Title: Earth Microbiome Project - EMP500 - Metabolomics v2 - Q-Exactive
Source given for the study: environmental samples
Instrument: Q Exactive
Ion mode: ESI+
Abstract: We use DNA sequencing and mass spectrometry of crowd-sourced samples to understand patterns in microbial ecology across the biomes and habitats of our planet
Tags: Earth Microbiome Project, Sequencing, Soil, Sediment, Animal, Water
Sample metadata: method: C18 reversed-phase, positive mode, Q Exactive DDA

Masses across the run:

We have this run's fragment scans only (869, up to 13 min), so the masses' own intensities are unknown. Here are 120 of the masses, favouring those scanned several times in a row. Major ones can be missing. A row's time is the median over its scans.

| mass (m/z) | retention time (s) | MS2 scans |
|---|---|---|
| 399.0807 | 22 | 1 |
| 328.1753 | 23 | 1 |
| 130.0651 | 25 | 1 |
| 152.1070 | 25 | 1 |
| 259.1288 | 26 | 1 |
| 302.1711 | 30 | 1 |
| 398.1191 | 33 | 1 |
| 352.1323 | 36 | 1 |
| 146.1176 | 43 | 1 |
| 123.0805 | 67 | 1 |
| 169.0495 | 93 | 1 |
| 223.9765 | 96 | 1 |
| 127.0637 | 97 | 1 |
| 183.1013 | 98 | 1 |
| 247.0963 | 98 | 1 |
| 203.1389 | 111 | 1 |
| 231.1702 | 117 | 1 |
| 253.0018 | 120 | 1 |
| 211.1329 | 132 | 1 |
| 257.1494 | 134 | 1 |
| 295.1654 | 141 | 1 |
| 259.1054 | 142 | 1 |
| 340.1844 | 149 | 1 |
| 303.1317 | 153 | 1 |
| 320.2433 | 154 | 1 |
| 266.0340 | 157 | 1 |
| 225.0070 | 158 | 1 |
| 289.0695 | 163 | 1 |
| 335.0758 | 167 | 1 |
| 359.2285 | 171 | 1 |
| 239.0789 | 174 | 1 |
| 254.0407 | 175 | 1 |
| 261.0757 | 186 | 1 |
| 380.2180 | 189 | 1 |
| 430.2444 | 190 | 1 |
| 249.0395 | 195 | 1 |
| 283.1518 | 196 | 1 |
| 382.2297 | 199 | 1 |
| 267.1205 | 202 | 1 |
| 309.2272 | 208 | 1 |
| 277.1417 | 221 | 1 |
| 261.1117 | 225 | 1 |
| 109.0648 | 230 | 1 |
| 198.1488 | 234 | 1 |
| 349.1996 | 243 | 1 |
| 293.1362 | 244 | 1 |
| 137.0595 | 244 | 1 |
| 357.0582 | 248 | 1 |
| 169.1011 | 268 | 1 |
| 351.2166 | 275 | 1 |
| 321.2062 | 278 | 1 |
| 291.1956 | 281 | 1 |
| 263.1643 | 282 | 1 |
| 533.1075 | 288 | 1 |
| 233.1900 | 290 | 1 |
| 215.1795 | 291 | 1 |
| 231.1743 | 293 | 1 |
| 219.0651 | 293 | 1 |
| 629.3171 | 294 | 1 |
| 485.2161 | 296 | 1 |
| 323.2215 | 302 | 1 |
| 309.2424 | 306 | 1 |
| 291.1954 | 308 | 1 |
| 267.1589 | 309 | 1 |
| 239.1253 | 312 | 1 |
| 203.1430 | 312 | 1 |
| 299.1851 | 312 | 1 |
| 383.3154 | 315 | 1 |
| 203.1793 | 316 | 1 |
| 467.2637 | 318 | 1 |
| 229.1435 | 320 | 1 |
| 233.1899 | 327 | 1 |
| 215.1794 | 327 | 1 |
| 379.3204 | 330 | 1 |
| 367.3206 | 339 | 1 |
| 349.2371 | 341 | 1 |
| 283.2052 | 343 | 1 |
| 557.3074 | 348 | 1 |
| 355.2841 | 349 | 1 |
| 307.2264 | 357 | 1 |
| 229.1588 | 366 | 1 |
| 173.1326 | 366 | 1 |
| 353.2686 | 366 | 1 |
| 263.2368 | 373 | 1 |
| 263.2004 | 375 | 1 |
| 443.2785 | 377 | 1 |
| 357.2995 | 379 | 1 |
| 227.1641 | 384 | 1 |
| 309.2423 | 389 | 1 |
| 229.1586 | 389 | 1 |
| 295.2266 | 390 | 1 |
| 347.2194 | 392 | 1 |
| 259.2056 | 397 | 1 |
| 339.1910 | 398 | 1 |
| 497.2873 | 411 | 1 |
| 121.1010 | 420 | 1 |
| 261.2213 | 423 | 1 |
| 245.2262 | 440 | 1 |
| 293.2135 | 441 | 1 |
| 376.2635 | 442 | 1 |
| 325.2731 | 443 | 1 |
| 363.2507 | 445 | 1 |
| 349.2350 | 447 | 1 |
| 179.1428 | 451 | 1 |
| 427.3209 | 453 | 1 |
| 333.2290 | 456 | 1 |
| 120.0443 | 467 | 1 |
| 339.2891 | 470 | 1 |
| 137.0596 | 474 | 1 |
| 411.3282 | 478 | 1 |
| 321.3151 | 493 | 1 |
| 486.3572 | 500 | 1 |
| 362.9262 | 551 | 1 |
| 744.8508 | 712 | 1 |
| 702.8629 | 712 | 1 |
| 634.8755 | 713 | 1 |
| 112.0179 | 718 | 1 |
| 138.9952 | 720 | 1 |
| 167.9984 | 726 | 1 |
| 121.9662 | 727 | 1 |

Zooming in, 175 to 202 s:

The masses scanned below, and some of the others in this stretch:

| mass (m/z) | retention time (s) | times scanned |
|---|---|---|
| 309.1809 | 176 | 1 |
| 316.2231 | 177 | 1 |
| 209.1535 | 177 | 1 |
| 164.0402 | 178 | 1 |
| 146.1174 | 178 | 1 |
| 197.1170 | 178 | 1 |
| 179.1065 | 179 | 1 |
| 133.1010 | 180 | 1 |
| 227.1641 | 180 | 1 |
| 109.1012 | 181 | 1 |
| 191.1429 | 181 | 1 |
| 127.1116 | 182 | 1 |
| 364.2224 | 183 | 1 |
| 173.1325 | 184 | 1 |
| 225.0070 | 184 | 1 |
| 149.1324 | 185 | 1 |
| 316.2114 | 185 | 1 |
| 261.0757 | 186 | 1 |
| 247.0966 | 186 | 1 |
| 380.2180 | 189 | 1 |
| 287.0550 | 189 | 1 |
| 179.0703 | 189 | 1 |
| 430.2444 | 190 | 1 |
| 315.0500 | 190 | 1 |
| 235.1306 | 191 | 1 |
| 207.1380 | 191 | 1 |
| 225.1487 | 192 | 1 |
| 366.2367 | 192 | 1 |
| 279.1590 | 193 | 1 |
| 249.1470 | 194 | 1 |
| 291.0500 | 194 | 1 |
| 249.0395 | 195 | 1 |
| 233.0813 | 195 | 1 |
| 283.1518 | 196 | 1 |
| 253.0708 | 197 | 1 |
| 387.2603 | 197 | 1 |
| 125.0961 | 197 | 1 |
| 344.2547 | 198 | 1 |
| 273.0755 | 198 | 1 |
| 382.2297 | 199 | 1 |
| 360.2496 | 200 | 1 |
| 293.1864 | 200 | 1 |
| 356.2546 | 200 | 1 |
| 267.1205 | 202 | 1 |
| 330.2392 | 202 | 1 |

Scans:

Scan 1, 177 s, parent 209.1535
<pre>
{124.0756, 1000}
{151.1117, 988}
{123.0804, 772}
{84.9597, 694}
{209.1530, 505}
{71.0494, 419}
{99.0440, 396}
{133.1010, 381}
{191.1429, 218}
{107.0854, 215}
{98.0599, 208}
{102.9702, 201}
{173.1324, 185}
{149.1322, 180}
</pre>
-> C13H21O2+; most likely C13H20O2 as [M+H]+. No structure assigned.
Annotated peaks:
- 71.0494 C4H7O+
- 99.0440 C5H7O2+
- 107.0854 C8H11+
- 123.0804 C8H11O+ loss of C5H10O
- 149.1322 C11H17+ loss of C2H4O2
- 151.1117 C10H15O+ loss of C3H6O
- 173.1324 C13H17+ loss of 2 H2O
- 191.1429 C13H19O+ loss of H2O
- 209.1530 C13H21O2+ precursor
Structure candidates for C13H20O2 [M+H]+, most likely first:
- CC(=O)C=CC12OC1(C)CCCC2(C)C: 0.11
- other: 0.89

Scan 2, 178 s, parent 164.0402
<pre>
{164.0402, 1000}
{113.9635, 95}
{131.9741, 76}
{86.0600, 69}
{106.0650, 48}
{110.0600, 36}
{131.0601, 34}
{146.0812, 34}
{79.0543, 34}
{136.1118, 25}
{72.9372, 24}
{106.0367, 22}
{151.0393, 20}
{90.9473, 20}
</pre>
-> By mass alone: 131.0601 C8H7N2+.

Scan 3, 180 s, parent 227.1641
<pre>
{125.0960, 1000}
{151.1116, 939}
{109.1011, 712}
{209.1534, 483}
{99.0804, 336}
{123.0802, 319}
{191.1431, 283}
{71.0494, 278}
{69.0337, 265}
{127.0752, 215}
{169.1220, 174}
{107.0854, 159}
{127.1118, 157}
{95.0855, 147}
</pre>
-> C13H23O3+; most likely C13H22O3 as [M+H]+. No structure assigned.
Annotated peaks:
- 69.0337 C4H5O+
- 71.0494 C4H7O+
- 95.0855 C7H11+
- 99.0804 C6H11O+
- 107.0854 C8H11+
- 109.1011 C8H13+
- 123.0802 C8H11O+
- 125.0960 C8H13O+
- 127.0752 C7H11O2+
- 127.1118 C8H15O+
- 151.1116 C10H15O+ loss of C3H8O2
- 169.1220 C10H17O2+ loss of C3H6O
- 191.1431 C13H19O+ loss of 2 H2O
- 209.1534 C13H21O2+ loss of H2O
Structure candidates for C13H22O3 [M+H]+, most likely first:
- 6,6-dimethyl-2,5,10-undecanetrione, CC(=O)CCCC(C)(C)C(=O)CCC(C)=O: 0.19
- other: 0.81

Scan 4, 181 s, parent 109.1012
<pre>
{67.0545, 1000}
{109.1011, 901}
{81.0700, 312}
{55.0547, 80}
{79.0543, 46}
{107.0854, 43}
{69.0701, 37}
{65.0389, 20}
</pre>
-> Ion formula C8H13+; adduct and structure open.
Annotated peaks:
- 55.0547 C4H7+ loss of C4H6
- 67.0545 C5H7+ loss of C3H6
- 79.0543 C6H7+ loss of C2H6
- 81.0700 C6H9+ loss of C2H4
- 109.1011 C8H13+ precursor

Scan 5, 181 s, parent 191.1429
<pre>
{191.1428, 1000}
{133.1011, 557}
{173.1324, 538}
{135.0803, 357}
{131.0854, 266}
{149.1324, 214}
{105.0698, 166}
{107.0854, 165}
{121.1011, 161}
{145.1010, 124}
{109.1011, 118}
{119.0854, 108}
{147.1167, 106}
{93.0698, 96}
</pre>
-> Elutes with scan 1, and together they fit one molecule, C13H20O2, as [M+H]+ there and [M+H-H2O]+ here. That would make the ion C13H19O+.
Annotated peaks:
- 93.0698 C7H9+ loss of C6H10O
- 105.0698 C8H9+ loss of C5H10O
- 107.0854 C8H11+ loss of C5H8O
- 109.1011 C8H13+ loss of C5H6O
- 119.0854 C9H11+ loss of C4H8O
- 131.0854 C10H11+ loss of C3H8O
- 135.0803 C9H11O+ loss of C4H8
- 145.1010 C11H13+ loss of C2H6O
- 147.1167 C11H15+ loss of C2H4O
- 149.1324 C11H17+ loss of C2H2O
- 173.1324 C13H17+ loss of H2O
- 191.1428 C13H19O+ precursor

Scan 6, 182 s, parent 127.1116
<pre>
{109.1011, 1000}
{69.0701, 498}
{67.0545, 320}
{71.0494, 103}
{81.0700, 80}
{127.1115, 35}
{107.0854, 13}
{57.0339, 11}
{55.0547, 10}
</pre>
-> Ion formula C8H15O+; adduct and structure open.
Annotated peaks:
- 67.0545 C5H7+ loss of C3H8O
- 69.0701 C5H9+ loss of C3H6O
- 71.0494 C4H7O+ loss of C4H8
- 81.0700 C6H9+ loss of C2H6O
- 109.1011 C8H13+ loss of H2O
- 127.1115 C8H15O+ precursor

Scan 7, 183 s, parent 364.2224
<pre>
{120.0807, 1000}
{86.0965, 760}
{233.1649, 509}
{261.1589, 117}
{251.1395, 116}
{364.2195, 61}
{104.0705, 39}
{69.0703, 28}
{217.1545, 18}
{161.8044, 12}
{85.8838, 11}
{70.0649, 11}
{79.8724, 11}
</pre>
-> C19H30N3O4+; most likely C19H29N3O4 as [M+H]+. No structure assigned.
Annotated peaks:
- 86.0965 C5H12N+
- 120.0807 C8H10N+
- 233.1649 C14H21N2O+
- 251.1395 C13H19N2O3+
- 261.1589 C15H21N2O2+
- 364.2195 C19H30N3O4+ precursor

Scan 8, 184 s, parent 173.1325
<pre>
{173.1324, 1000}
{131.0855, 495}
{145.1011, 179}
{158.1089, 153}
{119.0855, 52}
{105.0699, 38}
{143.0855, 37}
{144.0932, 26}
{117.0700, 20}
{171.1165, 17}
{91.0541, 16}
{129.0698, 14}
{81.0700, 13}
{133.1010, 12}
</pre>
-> Ion formula C13H17+; adduct and structure open.
Annotated peaks:
- 105.0699 C8H9+ loss of C5H8
- 117.0700 C9H9+ loss of C4H8
- 119.0855 C9H11+ loss of C4H6
- 131.0855 C10H11+ loss of C3H6
- 143.0855 C11H11+ loss of C2H6
- 145.1011 C11H13+ loss of C2H4
- 158.1089 C12H14+•
- 173.1324 C13H17+ precursor

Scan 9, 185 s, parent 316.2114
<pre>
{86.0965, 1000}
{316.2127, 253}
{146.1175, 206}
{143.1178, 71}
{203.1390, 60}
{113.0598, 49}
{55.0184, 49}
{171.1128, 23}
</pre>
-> C16H30NO5+; most likely C16H29NO5 as [M+H]+. No structure assigned. This scan alone may not settle the call.
Annotated peaks:
- 55.0184 C3H3O+
- 86.0965 C5H12N+
- 113.0598 C6H9O2+
- 146.1175 C7H16NO2+
- 316.2127 C16H30NO5+ precursor
Structure candidates for C16H29NO5 [M+H]+, most likely first:
- CC(C)CC(NC(=O)CCCCCCCCC(=O)O)C(=O)O (in silico): 0.08
- CCC(C)C(NC(=O)CCCCCCCCC(=O)O)C(=O)O (in silico): 0.04
- other: 0.88

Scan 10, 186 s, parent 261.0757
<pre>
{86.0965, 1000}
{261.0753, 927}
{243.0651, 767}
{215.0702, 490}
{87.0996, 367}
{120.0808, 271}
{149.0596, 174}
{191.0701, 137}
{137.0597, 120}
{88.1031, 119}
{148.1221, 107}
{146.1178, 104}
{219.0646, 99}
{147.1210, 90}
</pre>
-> Mass differences fit H2O to 243.0651, CH2O2 to 215.0702. By mass alone: 137.0597 C8H9O2+, 86.0965 C5H12N+. Possible markers: 86.0965 (leucine or isoleucine immonium).

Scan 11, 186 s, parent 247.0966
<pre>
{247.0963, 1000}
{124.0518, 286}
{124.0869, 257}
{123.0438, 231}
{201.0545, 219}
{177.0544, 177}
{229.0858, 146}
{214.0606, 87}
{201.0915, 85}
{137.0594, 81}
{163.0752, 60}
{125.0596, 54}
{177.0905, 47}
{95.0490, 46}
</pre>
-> Possibly a dimer of the ion at 124.0518. Mass differences fit H2O to 229.0858, CH2O2 to 201.0915, C2H6O to 201.0545. By mass alone: 125.0596 C7H9O2+, 124.0869 C6H10N3+, 123.0438 C7H7O2+, 95.0490 C6H7O+.

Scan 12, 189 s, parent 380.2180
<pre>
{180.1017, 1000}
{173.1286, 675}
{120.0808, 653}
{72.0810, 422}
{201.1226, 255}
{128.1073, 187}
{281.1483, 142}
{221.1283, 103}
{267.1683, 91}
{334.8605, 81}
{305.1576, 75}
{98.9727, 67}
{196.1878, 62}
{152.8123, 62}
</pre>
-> C19H30N3O5+; most likely C19H29N3O5 as [M+H]+. No structure assigned.
Annotated peaks:
- 72.0810 C4H10N+
- 120.0808 C8H10N+
- 128.1073 C7H14NO+
- 173.1286 C8H17N2O2+
- 180.1017 C10H14NO2+
- 201.1226 C9H17N2O3+
- 221.1283 C12H17N2O2+

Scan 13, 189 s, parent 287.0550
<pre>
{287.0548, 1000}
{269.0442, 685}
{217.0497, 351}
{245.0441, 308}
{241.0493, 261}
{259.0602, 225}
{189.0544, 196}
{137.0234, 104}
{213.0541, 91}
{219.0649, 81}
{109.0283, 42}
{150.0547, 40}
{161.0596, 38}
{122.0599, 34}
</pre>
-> Ion formula C15H11O6+; adduct and structure open.
Annotated peaks:
- 109.0283 C6H5O2+
- 137.0234 C7H5O3+
- 189.0544 C11H9O3+ loss of C4H2O3
- 213.0541 C13H9O3+ loss of C2H2O3
- 217.0497 C12H9O4+ loss of C3H2O2
- 241.0493 C14H9O4+ loss of CH2O2
- 245.0441 C13H9O5+ loss of C2H2O
- 259.0602 C14H11O5+ loss of CO
- 269.0442 C15H9O5+ loss of H2O
- 287.0548 C15H11O6+ precursor

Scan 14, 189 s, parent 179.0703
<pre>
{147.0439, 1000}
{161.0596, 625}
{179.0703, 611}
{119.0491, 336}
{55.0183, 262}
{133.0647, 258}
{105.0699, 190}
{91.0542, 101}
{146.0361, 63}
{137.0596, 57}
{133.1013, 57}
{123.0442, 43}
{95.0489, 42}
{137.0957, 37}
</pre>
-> Putatively Coniferyl aldehyde (C10H10O3, [M+H]+): COc1cc(C=CC=O)ccc1O Regioisomers cannot be ruled out by MS2. Class: Phenols.
Annotated peaks:
- 55.0183 C3H3O+
- 91.0542 C7H7+ benzyl/tropylium
- 95.0489 C6H7O+ loss of C4H4O2
- 105.0699 C8H9+ loss of C2H2O3
- 119.0491 C8H7O+ loss of C2H4O2
- 123.0442 C7H7O2+ (*c1ccc(O)c(OC)c1)
- 133.0647 C9H9O+ loss of CH2O2
- 137.0596 C8H9O2+ loss of C2H2O
- 147.0439 C9H7O2+ coumaroyl acylium
- 161.0596 C10H9O2+ loss of H2O
- 179.0703 C10H11O3+ precursor

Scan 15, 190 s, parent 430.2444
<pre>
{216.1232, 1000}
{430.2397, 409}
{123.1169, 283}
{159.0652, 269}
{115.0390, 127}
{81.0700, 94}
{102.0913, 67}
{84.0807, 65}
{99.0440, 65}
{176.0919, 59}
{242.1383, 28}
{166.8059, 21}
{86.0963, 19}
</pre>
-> [M+H]+ of C21H35NO8, probably COC(=O)CCC(=O)OCCN1C(C)(C)CC(OC(=O)CCC(=O)OC)CC1(C)C. Likely class: Carboxylic acids and derivatives.
Annotated peaks:
- 81.0700 C6H9+
- 84.0807 C5H10N+ tetrahydropyridinium (piperidine type)
- 99.0440 C5H7O2+
- 102.0913 C5H12NO+
- 115.0390 C5H7O3+ (*C(=O)CCC(=O)OC)
- 123.1169 C9H15+
- 159.0652 C7H11O4+ (*CCOC(=O)CCC(=O)OC)
- 176.0919 C7H14NO4+
- 216.1232 C10H18NO4+
- 430.2397 C21H36NO8+ precursor
Structure candidates for C21H35NO8 [M+H]+, most likely first:
- COC(=O)CCC(=O)OCCN1C(C)(C)CC(OC(=O)CCC(=O)OC)CC1(C)C: 0.78
- other: 0.22

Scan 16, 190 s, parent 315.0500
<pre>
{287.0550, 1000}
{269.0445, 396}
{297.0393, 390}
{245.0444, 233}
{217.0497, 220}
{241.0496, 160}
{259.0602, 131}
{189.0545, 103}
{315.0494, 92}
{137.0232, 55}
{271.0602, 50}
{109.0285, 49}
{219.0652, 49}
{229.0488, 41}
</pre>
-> C16H11O7+; most likely C16H10O7 as [M+H]+. No structure assigned.
Annotated peaks:
- 109.0285 C6H5O2+
- 137.0232 C7H5O3+
- 217.0497 C12H9O4+ loss of C4H2O3
- 229.0488 C13H9O4+ loss of C3H2O3
- 241.0496 C14H9O4+ loss of C2H2O3
- 245.0444 C13H9O5+ loss of C3H2O2
- 259.0602 C14H11O5+ loss of C2O2
- 269.0445 C15H9O5+ loss of CH2O2
- 271.0602 C15H11O5+ loss of CO2
- 287.0550 C15H11O6+ loss of CO
- 297.0393 C16H9O6+ loss of H2O
- 315.0494 C16H11O7+ precursor

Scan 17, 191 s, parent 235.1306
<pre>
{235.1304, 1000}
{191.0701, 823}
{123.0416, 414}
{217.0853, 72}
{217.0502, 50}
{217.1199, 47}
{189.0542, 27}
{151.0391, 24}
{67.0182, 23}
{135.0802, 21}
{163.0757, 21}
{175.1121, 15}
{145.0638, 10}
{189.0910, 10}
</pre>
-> Best ion formula, uncertain: C12H20NaO3+. This ion alone may not settle the call.

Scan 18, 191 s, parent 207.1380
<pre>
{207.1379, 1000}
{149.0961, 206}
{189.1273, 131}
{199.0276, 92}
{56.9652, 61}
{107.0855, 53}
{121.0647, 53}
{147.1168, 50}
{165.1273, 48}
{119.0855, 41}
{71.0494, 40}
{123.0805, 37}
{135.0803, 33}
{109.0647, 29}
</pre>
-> C13H19O2+; most likely C13H18O2 as [M+H]+. No structure assigned.
Annotated peaks:
- 71.0494 C4H7O+
- 107.0855 C8H11+
- 109.0647 C7H9O+ loss of C6H10O
- 119.0855 C9H11+ loss of C4H8O2
- 121.0647 C8H9O+ loss of C5H10O
- 123.0805 C8H11O+ loss of C5H8O
- 135.0803 C9H11O+ loss of C4H8O
- 147.1168 C11H15+ loss of C2H4O2
- 149.0961 C10H13O+ loss of C3H6O
- 165.1273 C11H17O+ loss of C2H2O
- 189.1273 C13H17O+ loss of H2O
- 207.1379 C13H19O2+ precursor
Structure candidates for C13H18O2 [M+H]+, most likely first:
- 4-Oxo-b-ionone, CC(=O)C=CC1=C(C)C(=O)CCC1(C)C: 0.07
- CC1=CCC2(O1)C(C)=CC(=O)CC2(C)C: 0.06
- 3,5,5-trimethyl-4-[(E)-3-oxobut-1-enyl]cyclohex-3-en-1-one, CC(=O)C=CC1=C(C)CC(=O)CC1(C)C: 0.05
- other: 0.82

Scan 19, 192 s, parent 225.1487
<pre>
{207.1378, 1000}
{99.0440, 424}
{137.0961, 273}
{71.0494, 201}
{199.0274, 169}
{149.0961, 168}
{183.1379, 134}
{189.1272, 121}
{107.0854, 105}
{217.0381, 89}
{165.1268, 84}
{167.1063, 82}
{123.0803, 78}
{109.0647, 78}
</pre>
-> Ion formula C13H21O3+; adduct and structure open.
Annotated peaks:
- 71.0494 C4H7O+
- 99.0440 C5H7O2+
- 107.0854 C8H11+
- 109.0647 C7H9O+
- 123.0803 C8H11O+
- 137.0961 C9H13O+ loss of C4H8O2
- 149.0961 C10H13O+ loss of C3H8O2
- 165.1268 C11H17O+ loss of C2H4O2
- 167.1063 C10H15O2+ loss of C3H6O
- 183.1379 C11H19O2+ loss of C2H2O
- 189.1272 C13H17O+ loss of 2 H2O
- 207.1378 C13H19O2+ loss of H2O

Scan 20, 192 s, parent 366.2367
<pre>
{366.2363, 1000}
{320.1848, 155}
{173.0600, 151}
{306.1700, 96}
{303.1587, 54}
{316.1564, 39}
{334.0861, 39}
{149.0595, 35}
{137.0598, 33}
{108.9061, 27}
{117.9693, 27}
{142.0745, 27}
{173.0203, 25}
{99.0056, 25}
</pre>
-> Ion formula C17H33N3NaO4+; adduct and structure open. This ion alone may not settle the call.

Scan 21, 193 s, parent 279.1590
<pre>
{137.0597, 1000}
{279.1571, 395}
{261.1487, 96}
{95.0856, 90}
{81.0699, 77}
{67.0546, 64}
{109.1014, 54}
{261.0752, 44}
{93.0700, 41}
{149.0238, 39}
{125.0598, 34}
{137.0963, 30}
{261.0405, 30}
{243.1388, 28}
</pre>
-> Ion formula C16H23O4+; adduct and structure open.
Annotated peaks:
- 67.0546 C5H7+
- 81.0699 C6H9+
- 93.0700 C7H9+
- 95.0856 C7H11+
- 109.1014 C8H13+
- 137.0597 C8H9O2+
- 261.1487 C16H21O3+ loss of H2O
- 279.1571 C16H23O4+ precursor

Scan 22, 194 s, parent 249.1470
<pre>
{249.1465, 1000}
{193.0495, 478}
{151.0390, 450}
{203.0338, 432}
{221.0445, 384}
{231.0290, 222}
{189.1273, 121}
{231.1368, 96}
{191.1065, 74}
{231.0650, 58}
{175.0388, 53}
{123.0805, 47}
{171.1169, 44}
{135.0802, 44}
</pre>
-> Mass differences fit H2O to 231.1368. By mass alone: 171.1169 C13H15+, 135.0802 C9H11O+, 123.0805 C8H11O+.

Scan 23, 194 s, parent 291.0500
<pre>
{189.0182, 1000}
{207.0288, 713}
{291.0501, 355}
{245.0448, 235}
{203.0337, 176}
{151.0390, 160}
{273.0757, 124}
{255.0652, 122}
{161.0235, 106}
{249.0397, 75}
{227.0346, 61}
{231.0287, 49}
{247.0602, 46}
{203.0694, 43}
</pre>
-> Ion formula C14H11O7+; adduct and structure open.
Annotated peaks:
- 151.0390 C8H7O3+
- 161.0235 C9H5O3+
- 203.0337 C11H7O4+ loss of C3H4O3
- 203.0694 C12H11O3+ loss of C2O4
- 207.0288 C10H7O5+ loss of C4H4O2
- 227.0346 C13H7O4+ loss of CH2O2 + H2O
- 231.0287 C12H7O5+ loss of C2H4O2
- 245.0448 C13H9O5+ loss of CH2O2
- 247.0602 C13H11O5+ loss of CO2
- 249.0397 C12H9O6+ loss of C2H2O
- 291.0501 C14H11O7+ precursor

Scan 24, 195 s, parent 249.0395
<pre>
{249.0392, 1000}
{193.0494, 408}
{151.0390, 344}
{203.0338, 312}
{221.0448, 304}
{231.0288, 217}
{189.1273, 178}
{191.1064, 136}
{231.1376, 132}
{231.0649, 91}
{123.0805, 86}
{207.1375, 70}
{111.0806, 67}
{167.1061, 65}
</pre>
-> Mass differences fit H2O to 231.0288, CO to 221.0448, CH2O2 to 203.0338. Tentative formulas, best first: C12H9O6+ 0.94. The first would be C12H8O6 as [M+H]+. If C12H9O6+: fragments: 231.0288 C12H7O5+, 221.0448 C11H9O5+, 203.0338 C11H7O4+, 193.0494 C10H9O4+, 151.0390 C8H7O3+.

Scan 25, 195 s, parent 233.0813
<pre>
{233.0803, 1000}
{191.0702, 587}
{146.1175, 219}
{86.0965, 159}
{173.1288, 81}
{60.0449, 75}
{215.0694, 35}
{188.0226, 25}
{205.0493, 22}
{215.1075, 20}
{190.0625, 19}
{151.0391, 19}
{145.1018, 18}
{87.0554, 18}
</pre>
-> Mass differences fit C2H2O to 191.0702. By mass alone: 86.0965 C5H12N+, 60.0449 C2H6NO+. Possible markers: 86.0965 (leucine or isoleucine immonium).

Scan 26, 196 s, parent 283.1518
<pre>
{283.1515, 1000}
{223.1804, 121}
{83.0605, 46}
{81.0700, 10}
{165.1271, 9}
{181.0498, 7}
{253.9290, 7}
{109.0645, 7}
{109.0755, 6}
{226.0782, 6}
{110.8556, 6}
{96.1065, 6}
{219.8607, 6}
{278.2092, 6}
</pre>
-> By mass alone: 165.1271 C11H17O+, 109.0755 C6H9N2+, 109.0645 C7H9O+, 83.0605 C4H7N2+, 81.0700 C6H9+.

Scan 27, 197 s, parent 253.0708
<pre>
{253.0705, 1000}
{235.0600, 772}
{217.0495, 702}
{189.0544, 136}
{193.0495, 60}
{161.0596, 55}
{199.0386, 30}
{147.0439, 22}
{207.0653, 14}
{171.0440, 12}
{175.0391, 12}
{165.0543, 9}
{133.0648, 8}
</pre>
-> C12H13O6+; most likely C12H12O6 as [M+H]+. No structure assigned.
Annotated peaks:
- 161.0596 C10H9O2+ loss of C2H4O4
- 189.0544 C11H9O3+ loss of CH2O2 + H2O
- 193.0495 C10H9O4+ loss of C2H4O2
- 217.0495 C12H9O4+ loss of 2 H2O
- 235.0600 C12H11O5+ loss of H2O
- 253.0705 C12H13O6+ precursor

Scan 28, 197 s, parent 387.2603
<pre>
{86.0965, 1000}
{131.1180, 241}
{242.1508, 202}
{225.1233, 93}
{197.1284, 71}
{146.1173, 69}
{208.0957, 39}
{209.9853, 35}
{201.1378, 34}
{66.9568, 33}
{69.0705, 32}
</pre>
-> C18H35N4O5+; most likely C18H34N4O5 as [M+H]+. No structure assigned.
Annotated peaks:
- 86.0965 C5H12N+
- 131.1180 C6H15N2O+
- 146.1173 C7H16NO2+
- 197.1284 C10H17N2O2+
- 225.1233 C11H17N2O3+

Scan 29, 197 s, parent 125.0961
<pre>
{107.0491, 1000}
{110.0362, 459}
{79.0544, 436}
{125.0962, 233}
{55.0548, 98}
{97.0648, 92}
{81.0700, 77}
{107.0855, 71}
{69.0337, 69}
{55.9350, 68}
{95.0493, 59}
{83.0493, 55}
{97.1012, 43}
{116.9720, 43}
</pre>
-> C8H13O+; most likely C8H12O as [M+H]+. No structure assigned.

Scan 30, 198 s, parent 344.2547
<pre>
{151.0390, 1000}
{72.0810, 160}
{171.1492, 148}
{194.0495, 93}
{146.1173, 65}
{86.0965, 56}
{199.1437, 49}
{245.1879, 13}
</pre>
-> Best ion formula, uncertain: C17H34N3O4+. This scan alone may not settle the call.
Annotated peaks:
- 72.0810 C4H10N+
- 86.0965 C5H12N+
- 146.1173 C7H16NO2+
- 151.0390 C8H7O3+
- 171.1492 C9H19N2O+
- 199.1437 C10H19N2O2+

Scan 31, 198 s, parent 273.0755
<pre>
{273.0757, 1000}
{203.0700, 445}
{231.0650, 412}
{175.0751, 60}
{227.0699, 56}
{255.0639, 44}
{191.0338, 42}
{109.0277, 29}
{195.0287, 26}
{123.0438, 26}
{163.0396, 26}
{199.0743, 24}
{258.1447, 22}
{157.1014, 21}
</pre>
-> Tentatively Corynesidone A, Cc1cc(O)cc2c1Oc1cc(O)cc(C)c1C(=O)O2 (C15H12O5, [M+H]+).
Annotated peaks:
- 109.0277 C6H5O2+
- 123.0438 C7H7O2+
- 157.1014 C12H13+
- 163.0396 C9H7O3+
- 175.0751 C11H11O2+ loss of C4H2O3
- 191.0338 C10H7O4+ loss of C5H6O
- 195.0287 C9H7O5+ loss of C6H6
- 199.0743 C13H11O2+ loss of C2H2O3
- 203.0700 C12H11O3+ loss of C3H2O2
- 227.0699 C14H11O3+ loss of CH2O2
- 231.0650 C13H11O4+ loss of C2H2O
- 273.0757 C15H13O5+ precursor
Structure candidates for C15H12O5 [M+H]+, most likely first:
- Corynesidone A, Cc1cc(O)cc2c1Oc1cc(O)cc(C)c1C(=O)O2: 0.63
- other: 0.37

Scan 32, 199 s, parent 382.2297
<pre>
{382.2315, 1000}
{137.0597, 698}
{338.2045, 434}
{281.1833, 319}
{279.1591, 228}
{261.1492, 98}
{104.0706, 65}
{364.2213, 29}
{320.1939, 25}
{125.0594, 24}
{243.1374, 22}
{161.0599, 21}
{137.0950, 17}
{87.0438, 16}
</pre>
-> C17H33N3NaO5+; most likely C17H33N3O5 as [M+Na]+. No structure assigned. This scan alone may not settle the call.
Annotated peaks:
- 104.0706 C4H10NO2+
- 137.0597 C8H9O2+
- 261.1492 C16H21O3+
- 279.1591 C16H23O4+
- 281.1833 C13H26N2NaO3+
- 338.2045 C15H29N3NaO4+ loss of C2H4O
- 364.2213 C17H31N3NaO4+ loss of H2O
- 382.2315 C17H33N3NaO5+ precursor

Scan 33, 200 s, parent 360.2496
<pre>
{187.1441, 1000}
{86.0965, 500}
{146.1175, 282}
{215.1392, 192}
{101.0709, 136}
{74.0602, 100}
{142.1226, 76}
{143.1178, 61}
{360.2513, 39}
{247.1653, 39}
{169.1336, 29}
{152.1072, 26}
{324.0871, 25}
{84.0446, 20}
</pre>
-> C17H34N3O5+; most likely C17H33N3O5 as [M+H]+. No structure assigned. Likely class: Polypeptides.
Annotated peaks:
- 74.0602 C3H8NO+
- 86.0965 C5H12N+
- 101.0709 C4H9N2O+
- 142.1226 C8H16NO+
- 143.1178 C7H15N2O+
- 146.1175 C7H16NO2+
- 187.1441 C9H19N2O2+
- 215.1392 C10H19N2O3+
- 360.2513 C17H34N3O5+ precursor

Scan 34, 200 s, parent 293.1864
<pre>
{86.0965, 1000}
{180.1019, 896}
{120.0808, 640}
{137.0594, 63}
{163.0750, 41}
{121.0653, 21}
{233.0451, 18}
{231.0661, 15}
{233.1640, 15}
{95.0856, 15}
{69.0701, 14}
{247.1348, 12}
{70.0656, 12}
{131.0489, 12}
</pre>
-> Likely COC(=O)C(Cc1ccccc1)NC(=O)C(N)CC(C)C or a close isomer (C16H24N2O3, [M+H]+). Likely class: Carboxylic acids and derivatives.
Annotated peaks:
- 86.0965 C5H12N+
- 120.0808 C8H10N+
- 137.0594 C8H9O2+
- 163.0750 C10H11O2+
- 180.1019 C10H14NO2+

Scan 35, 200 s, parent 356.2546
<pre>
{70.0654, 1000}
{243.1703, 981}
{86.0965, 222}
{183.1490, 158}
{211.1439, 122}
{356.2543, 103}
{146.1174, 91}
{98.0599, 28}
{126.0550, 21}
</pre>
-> Level 3: related to the [M+H]+ ion of diprotin A, CCC(C)C(N)C(=O)N1CCCC1C(=O)NC(C(=O)O)C(C)CC, with +CH2 (+14.0157 Da). Likely C18H33N3O4, observed as [M+H]+. Suggests one more CH2 (methylated form or homolog).
Annotated peaks:
- 70.0654 C4H8N+
- 86.0965 C5H12N+
- 98.0599 C5H8NO+
- 126.0550 C6H8NO2+
- 146.1174 C7H16NO2+
- 183.1490 C10H19N2O+
- 211.1439 C11H19N2O2+
- 243.1703 C12H23N2O3+
- 356.2543 C18H34N3O4+ precursor

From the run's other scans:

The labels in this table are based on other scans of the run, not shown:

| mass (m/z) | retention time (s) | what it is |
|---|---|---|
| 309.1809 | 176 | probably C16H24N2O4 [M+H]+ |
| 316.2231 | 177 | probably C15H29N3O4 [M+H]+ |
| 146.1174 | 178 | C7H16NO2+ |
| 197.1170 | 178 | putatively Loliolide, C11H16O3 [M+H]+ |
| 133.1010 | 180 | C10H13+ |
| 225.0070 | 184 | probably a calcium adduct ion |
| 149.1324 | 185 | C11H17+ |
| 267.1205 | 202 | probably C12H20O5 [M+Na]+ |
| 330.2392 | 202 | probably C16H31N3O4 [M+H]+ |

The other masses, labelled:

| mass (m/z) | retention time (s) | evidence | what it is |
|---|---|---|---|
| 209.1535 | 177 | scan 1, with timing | probably [M+H-H2O]+ of the molecule that gives 227.1641 (C13H22O3) |
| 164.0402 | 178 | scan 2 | unassigned |
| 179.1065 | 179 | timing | probably [M+H-H2O]+ of the molecule that gives 197.1170 (putatively Loliolide) |
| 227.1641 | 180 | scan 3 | probably C13H22O3 [M+H]+ |
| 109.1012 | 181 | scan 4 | C8H13+ |
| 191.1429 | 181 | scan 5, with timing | probably [M+H-2H2O]+ of the molecule that gives 227.1641 (C13H22O3) |
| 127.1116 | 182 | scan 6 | C8H15O+ |
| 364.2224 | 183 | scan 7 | probably C19H29N3O4 [M+H]+ |
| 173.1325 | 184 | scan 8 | C13H17+ |
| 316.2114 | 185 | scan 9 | probably C16H29NO5 [M+H]+ |
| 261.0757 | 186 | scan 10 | unassigned |
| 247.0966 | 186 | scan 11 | unassigned |
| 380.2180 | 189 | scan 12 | probably C19H29N3O5 [M+H]+ |
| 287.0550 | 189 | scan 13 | C15H11O6+ |
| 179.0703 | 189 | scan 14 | putatively Coniferyl aldehyde, C10H10O3 [M+H]+ |
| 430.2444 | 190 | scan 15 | likely COC(=O)CCC(=O)OCCN1C(C)(C)CC(OC(=O)CCC(=O)OC)CC1(C)C, C21H35NO8 [M+H]+, usually a lab contaminant |
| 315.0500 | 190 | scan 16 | probably C16H10O7 [M+H]+ |
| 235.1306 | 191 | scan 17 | tentatively C12H20NaO3+ |
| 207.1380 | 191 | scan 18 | probably C13H18O2 [M+H]+ |
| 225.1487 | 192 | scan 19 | C13H21O3+ |
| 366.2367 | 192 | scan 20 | probably C17H33N3NaO4+ |
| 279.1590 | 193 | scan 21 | C16H23O4+ |
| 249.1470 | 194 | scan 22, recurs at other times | unassigned (perhaps background, or a peak's tail) |
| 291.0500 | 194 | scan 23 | C14H11O7+ |
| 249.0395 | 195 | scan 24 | unassigned |
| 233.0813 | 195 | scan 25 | unassigned |
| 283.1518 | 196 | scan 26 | unassigned |
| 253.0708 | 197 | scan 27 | probably C12H12O6 [M+H]+ |
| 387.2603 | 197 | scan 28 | probably C18H34N4O5 [M+H]+ |
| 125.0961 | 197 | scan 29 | probably C8H12O [M+H]+ |
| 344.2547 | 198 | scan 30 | tentatively C17H34N3O4+ |
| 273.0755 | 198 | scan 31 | tentatively Corynesidone A, C15H12O5 [M+H]+ |
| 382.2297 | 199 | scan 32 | probably C17H33N3O5 [M+Na]+ |
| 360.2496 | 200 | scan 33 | probably C17H33N3O5 [M+H]+ |
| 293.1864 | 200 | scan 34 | likely COC(=O)C(Cc1ccccc1)NC(=O)C(N)CC(C)C or an isomer, C16H24N2O3 [M+H]+ |
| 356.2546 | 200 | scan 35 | probably C18H33N3O4 [M+H]+ |

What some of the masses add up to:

- At 178 s, 2 masses probably come from one molecule, putatively Loliolide (C11H16O3): 197.1170 [M+H]+ and 179.1065 [M+H-H2O]+.
- At 180 s, 3 masses probably come from one molecule, C13H22O3: 227.1641 [M+H]+, 209.1535 [M+H-H2O]+ and 191.1429 [M+H-2H2O]+.